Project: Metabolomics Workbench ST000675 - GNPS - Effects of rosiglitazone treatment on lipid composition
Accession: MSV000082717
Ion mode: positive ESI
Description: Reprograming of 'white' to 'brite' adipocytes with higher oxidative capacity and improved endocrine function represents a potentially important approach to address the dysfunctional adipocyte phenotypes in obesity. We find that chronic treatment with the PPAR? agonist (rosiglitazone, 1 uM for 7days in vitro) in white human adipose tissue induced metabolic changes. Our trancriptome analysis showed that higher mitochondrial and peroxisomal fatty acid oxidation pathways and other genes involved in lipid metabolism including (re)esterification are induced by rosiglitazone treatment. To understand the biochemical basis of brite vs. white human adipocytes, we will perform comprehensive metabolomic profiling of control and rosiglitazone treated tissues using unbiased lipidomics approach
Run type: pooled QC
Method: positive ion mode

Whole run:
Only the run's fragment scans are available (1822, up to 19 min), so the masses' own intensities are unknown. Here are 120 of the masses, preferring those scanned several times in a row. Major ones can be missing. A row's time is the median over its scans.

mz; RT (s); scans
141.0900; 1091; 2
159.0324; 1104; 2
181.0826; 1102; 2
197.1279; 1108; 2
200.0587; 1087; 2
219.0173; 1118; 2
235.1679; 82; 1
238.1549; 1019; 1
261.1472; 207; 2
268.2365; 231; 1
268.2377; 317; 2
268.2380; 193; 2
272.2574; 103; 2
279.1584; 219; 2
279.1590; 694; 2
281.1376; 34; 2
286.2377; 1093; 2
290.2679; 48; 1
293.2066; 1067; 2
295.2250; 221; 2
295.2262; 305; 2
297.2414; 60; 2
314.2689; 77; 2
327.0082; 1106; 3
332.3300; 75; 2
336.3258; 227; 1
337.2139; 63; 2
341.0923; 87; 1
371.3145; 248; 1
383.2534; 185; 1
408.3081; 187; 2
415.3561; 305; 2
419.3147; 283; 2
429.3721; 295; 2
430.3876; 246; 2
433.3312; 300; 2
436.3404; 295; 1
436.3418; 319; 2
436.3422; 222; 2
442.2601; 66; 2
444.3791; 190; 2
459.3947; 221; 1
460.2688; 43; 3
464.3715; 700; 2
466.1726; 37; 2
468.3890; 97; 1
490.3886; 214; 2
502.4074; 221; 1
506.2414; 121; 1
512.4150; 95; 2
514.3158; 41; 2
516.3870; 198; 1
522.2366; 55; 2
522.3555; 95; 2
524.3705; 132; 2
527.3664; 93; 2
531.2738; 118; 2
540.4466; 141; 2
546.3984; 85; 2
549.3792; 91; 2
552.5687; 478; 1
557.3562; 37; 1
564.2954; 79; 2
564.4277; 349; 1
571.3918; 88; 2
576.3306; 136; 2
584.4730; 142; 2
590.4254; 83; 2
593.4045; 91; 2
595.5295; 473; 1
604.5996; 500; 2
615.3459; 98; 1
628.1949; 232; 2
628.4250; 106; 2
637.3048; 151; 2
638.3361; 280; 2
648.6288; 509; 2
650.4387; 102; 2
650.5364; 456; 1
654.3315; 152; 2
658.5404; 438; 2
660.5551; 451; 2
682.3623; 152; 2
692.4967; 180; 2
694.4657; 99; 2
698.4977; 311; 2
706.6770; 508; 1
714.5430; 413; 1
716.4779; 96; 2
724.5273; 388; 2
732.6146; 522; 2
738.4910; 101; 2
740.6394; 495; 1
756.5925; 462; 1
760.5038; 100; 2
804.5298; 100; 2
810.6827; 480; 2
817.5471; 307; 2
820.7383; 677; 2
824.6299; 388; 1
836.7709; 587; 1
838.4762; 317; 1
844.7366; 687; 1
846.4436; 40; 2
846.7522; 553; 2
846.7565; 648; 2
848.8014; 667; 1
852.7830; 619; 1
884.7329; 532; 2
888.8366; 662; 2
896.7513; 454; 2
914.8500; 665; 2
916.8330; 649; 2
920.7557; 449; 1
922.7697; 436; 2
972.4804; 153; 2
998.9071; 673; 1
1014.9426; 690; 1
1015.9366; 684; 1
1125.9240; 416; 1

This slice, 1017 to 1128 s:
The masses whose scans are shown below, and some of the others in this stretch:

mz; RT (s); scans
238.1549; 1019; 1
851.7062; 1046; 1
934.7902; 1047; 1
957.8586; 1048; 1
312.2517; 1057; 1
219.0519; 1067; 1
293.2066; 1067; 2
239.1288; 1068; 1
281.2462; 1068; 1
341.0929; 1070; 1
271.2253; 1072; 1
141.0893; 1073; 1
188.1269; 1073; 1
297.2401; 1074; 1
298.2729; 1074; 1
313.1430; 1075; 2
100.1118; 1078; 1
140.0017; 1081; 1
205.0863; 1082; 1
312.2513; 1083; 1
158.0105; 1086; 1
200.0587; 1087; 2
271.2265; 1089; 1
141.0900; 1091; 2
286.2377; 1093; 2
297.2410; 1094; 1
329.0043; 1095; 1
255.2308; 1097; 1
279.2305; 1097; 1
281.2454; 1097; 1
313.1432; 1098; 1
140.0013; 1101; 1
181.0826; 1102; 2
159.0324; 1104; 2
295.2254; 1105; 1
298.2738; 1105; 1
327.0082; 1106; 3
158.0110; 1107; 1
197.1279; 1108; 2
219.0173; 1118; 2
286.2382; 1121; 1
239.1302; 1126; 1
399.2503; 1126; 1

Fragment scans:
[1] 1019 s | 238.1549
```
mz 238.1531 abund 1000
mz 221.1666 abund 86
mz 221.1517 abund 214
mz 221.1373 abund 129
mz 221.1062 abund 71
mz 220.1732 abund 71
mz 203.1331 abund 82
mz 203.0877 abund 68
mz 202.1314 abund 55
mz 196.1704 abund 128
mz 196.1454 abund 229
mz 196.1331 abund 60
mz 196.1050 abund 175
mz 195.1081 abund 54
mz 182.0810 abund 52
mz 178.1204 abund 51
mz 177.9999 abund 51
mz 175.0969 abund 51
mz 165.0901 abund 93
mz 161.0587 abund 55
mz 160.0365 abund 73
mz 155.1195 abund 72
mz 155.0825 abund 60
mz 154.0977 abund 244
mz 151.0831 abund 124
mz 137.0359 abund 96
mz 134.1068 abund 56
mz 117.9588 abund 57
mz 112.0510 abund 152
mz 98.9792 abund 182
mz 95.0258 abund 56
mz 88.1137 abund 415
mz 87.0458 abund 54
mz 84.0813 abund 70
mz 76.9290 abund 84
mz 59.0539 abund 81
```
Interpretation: Precursor loses C2H2O to 196.1454. Small ions: 155.1195 C8H15N2O+, 84.0813 C5H10N+.

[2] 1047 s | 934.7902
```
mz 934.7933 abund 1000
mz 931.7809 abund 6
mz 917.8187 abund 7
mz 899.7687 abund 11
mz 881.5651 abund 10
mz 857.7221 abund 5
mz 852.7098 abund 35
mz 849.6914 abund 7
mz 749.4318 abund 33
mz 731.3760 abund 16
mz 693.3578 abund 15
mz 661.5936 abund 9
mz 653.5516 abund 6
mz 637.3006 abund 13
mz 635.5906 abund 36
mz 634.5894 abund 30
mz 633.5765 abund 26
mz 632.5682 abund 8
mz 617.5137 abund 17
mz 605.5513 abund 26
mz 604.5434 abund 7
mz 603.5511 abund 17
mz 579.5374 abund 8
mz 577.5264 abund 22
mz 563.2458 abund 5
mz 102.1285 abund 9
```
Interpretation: Ion formula probably C61H105O6+. The selected precursor is its M+1 isotope peak.

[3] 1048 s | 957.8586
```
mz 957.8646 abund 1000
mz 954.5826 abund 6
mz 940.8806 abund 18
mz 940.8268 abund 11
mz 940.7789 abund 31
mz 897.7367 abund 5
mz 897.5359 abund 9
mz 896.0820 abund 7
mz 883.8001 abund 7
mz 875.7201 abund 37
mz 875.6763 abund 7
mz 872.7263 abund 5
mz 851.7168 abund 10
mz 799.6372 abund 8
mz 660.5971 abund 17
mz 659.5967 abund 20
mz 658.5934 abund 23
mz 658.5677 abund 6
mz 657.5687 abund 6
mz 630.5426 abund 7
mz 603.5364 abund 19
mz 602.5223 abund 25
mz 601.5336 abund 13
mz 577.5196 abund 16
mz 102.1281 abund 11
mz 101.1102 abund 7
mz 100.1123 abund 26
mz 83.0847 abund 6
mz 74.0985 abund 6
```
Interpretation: Small ions: 102.1281 C6H16N+, 100.1123 C6H14N+, 83.0847 C6H11+.

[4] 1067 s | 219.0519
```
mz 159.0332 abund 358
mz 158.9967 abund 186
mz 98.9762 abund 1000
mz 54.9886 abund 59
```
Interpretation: Reads as metal adduct ion.

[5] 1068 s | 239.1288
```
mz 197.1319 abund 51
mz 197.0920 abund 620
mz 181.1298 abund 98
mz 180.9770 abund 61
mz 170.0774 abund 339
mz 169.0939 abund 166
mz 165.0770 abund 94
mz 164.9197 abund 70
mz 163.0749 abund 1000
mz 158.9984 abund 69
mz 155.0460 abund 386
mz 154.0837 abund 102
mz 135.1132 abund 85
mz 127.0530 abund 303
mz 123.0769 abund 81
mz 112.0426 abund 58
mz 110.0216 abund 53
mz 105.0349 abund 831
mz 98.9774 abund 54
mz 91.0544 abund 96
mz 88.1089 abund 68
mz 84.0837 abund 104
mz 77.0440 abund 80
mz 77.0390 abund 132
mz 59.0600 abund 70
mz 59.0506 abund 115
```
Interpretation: Small ions: 91.0544 C7H7+, 77.0390 C6H5+, 59.0600 C2H7N2+, 59.0506 C3H7O+.

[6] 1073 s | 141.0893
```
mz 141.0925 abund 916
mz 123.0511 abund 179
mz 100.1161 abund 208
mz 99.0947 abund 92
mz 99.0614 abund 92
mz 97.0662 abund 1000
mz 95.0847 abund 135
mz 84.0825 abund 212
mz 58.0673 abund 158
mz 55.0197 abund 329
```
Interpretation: Precursor loses CH2O2 to 95.0847. Small ions: 97.0662 C6H9O+.

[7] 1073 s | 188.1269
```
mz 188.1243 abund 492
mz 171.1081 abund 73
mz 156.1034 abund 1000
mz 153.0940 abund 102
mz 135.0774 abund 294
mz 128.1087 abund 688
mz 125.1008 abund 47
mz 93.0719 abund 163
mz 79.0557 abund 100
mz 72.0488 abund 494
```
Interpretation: Ion formula probably C9H18NO3+. This scan alone may not settle the call. Much of the strong signal is not assigned to this ion.

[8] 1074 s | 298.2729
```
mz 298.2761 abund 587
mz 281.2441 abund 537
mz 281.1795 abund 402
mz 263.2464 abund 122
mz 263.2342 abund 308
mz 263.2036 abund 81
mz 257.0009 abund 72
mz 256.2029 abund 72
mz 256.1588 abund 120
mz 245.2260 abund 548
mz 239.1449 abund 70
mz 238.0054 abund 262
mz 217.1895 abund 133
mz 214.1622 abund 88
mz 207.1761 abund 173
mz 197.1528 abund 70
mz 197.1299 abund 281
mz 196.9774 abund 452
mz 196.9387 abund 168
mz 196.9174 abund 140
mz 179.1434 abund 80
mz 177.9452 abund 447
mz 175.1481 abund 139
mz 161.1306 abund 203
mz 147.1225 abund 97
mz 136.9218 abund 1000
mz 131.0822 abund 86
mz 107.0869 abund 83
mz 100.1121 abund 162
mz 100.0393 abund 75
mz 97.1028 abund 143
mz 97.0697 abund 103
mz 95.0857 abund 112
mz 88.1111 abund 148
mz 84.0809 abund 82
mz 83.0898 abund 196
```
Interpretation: Ion formula probably C18H36NO2+. Much of the strong signal is not assigned to this ion.

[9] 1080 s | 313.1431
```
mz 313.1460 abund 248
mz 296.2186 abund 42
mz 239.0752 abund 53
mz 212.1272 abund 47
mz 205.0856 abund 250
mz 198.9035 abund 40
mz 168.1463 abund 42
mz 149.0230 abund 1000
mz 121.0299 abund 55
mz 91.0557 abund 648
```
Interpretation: [M+H]+ of C19H20O4; probably Benzyl butyl phthalate, CCCCOC(=O)c1ccccc1C(=O)OCc1ccccc1 or a near isomer. Class: Benzene and substituted derivatives. This scan alone may not settle the call.
Annotated peaks:
313.1460 C19H21O4+ (precursor)
205.0856 C12H13O3+
149.0230 C8H5O3+
121.0299 C7H5O2+
91.0557 C7H7+

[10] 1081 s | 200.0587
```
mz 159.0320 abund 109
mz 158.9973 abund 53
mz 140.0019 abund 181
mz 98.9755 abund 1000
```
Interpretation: Probably not a sample metabolite as such: calcium adduct ion, CaC7H14NO3+.

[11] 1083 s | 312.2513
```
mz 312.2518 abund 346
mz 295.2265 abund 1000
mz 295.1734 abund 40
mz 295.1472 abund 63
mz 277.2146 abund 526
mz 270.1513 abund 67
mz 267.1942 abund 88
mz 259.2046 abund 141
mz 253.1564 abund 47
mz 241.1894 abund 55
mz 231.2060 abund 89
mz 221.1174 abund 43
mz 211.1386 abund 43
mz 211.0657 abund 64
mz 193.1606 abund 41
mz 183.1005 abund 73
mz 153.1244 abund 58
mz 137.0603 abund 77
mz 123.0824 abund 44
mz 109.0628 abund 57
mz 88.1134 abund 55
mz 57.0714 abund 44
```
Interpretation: Composition C18H34NO3+; not identified further.
Possible structures for C18H30O3 [M+NH4]+ (probability):
6-(5-octylfuran-2-yl)hexanoic acid, CCCCCCCCc1ccc(CCCCCC(=O)O)o1 0.18
8-(5-hexylfuran-2-yl)octanoic acid, CCCCCCc1ccc(CCCCCCCC(=O)O)o1 0.03
not listed 0.79
Annotated peaks:
312.2518 C18H34NO3+ (precursor)
295.2265 C18H31O3+ loss of NH3
277.2146 C18H29O2+ loss of H2O + NH3
267.1942 C16H27O3+ loss of C2H7N
259.2046 C18H27O+ loss of 2 H2O + NH3
193.1606 C13H21O+
183.1005 C10H15O3+
137.0603 C8H9O2+

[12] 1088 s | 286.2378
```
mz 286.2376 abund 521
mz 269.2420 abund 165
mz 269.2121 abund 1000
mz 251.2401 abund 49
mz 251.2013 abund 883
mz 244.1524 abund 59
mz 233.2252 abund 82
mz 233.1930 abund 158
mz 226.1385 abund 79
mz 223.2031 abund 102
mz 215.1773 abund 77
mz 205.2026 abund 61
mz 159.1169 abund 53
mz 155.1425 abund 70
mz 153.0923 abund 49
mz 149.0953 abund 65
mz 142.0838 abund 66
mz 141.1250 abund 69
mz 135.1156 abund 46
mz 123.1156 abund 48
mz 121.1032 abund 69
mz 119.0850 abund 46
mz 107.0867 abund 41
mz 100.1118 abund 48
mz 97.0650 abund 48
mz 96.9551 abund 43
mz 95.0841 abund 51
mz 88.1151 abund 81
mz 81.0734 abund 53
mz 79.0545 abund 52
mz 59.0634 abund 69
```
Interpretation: Formula candidates: C16H32NO3+, score 0.86. If right, neutral C16H31NO3, [M+H]+. Assuming C16H32NO3+: fragment formulas: 269.2121 C16H29O3+, 251.2013 C16H27O2+, 155.1425 C10H19O+, 153.0923 C9H13O2+, 149.0953 C10H13O+, 119.0850 C9H11+, 107.0867 C8H11+, 100.1118 C6H14N+, 97.0650 C6H9O+, 79.0545 C6H7+. Precursor loses NH3 to 269.2121, H2O + NH3 to 251.2013.

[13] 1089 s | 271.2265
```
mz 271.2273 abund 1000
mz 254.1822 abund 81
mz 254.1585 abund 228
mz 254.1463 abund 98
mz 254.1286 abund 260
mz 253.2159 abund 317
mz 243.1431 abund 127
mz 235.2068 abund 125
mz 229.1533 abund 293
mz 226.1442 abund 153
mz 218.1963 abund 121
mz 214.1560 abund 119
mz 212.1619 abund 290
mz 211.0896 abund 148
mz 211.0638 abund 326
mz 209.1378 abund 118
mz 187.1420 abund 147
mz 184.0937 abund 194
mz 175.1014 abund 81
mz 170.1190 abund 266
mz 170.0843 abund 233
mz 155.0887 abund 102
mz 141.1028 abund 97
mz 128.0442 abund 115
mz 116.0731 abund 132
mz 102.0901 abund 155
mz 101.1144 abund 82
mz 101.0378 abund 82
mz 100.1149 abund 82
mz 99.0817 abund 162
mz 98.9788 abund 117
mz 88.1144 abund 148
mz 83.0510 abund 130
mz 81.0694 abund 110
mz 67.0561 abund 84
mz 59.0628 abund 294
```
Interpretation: Ion formula probably C16H31O3+. Much of the strong signal is not assigned to this ion.

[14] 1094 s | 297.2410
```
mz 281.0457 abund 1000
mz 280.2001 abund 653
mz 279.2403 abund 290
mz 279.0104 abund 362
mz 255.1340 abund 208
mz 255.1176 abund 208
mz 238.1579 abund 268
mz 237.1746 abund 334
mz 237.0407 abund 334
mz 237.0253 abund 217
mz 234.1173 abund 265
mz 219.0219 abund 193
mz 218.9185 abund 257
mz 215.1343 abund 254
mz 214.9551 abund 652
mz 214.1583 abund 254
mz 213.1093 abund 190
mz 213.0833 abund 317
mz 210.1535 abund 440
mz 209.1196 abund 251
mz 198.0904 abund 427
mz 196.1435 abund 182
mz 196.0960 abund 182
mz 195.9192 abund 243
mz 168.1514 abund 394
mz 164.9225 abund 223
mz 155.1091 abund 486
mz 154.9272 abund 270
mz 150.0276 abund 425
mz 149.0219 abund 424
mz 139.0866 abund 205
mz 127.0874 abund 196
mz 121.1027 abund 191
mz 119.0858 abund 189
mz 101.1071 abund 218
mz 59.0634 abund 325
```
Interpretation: No confident match or formula.

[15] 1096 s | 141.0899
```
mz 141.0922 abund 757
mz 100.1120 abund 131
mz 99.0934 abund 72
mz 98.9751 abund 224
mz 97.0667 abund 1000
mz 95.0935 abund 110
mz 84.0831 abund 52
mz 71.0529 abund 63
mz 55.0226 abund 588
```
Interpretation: Ion formula probably C8H13O2+. This scan alone may not settle the call.

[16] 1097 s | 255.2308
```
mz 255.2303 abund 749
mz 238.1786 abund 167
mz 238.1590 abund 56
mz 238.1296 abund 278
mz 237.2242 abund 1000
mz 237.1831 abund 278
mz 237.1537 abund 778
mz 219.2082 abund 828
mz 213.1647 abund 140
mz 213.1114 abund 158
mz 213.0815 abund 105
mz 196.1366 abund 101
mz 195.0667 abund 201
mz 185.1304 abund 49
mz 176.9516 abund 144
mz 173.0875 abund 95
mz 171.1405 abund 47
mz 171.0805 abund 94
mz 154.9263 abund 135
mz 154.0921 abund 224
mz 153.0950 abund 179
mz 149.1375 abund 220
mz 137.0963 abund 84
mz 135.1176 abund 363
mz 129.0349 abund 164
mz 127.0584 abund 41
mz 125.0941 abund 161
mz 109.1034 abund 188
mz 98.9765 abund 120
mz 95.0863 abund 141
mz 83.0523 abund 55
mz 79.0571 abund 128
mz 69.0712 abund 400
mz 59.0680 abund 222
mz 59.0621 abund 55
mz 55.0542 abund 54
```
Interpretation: Ion C16H31O2+, likely [M+H]+ of C16H30O2; structure open.

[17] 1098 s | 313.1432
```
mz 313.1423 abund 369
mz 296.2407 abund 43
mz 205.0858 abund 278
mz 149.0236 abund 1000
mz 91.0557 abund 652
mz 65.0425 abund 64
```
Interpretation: [M+H]+ of C19H20O4; probably Benzyl butyl phthalate, CCCCOC(=O)c1ccccc1C(=O)OCc1ccccc1 or a near isomer. Class: Benzene and substituted derivatives.
Possible structures for C19H20O4 [M+H]+ (probability):
Benzyl butyl phthalate, CCCCOC(=O)c1ccccc1C(=O)OCc1ccccc1 0.45
not listed 0.55
Annotated peaks:
313.1423 C19H21O4+ (precursor)
205.0858 C12H13O3+
149.0236 C8H5O3+
91.0557 C7H7+

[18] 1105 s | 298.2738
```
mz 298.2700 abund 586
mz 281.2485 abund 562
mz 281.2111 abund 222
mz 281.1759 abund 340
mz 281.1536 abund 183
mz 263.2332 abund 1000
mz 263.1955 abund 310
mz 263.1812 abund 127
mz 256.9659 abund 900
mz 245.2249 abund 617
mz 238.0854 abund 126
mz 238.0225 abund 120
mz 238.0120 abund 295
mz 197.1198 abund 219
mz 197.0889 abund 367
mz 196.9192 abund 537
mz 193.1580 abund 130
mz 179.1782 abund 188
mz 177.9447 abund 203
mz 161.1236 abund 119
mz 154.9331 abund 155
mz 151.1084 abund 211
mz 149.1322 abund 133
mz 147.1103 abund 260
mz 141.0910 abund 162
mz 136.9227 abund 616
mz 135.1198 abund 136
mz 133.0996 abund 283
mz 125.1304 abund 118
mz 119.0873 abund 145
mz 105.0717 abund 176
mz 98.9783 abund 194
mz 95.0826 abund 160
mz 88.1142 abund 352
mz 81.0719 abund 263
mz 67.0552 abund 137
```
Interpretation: Precursor loses NH3 to 281.2485. Small ions: 67.0552 C5H7+.

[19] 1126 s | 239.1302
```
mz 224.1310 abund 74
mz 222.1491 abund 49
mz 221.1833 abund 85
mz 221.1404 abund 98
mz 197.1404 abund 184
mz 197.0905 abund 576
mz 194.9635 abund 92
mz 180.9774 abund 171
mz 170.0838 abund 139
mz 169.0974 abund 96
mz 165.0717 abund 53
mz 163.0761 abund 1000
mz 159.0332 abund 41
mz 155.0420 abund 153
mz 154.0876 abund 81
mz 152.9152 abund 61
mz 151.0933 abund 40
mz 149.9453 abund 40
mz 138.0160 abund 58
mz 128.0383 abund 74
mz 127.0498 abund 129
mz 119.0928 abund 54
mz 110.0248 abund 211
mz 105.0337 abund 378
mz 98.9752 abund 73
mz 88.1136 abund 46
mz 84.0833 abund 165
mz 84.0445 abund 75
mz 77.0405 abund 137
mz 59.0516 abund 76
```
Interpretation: No annotation.

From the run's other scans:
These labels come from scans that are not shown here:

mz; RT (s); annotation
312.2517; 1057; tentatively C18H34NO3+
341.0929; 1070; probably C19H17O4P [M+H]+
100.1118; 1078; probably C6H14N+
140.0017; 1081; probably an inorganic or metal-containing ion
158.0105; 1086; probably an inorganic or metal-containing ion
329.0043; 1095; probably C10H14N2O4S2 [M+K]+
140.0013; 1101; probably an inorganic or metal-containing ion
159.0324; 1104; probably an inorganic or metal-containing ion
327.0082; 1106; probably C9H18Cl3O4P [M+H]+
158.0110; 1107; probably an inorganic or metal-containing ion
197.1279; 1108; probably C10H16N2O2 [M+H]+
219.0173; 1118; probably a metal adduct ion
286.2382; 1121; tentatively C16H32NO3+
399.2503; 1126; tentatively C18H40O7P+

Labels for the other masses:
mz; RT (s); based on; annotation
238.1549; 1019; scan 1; no label
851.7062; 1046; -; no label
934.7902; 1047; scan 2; perhaps an isotope peak of C61H105O6+
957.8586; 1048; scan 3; no label
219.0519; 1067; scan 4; probably a metal adduct ion
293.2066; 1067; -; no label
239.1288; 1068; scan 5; no label
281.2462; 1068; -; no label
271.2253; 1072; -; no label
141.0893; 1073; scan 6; no label
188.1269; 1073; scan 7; tentatively C9H18NO3+ (the spectrum may be mixed)
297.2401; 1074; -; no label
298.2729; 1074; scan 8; tentatively C18H36NO2+ (the spectrum may be mixed)
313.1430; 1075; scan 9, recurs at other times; likely Benzyl butyl phthalate or an isomer, C19H20O4 [M+H]+, usually a lab contaminant (perhaps background, or a peak's tail)
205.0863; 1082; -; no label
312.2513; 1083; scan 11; C18H34NO3+
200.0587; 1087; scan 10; probably a calcium adduct ion
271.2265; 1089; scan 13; tentatively C16H31O3+ (the spectrum may be mixed)
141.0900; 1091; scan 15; tentatively C8H13O2+
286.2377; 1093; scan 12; no label
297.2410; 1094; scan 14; no label
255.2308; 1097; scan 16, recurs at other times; probably C16H30O2 [M+H]+ (perhaps background, or a peak's tail)
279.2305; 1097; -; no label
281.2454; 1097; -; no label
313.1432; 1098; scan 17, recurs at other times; likely Benzyl butyl phthalate or an isomer, C19H20O4 [M+H]+, usually a lab contaminant (perhaps background, or a peak's tail)
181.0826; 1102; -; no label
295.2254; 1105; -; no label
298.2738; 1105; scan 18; no label
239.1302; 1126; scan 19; no label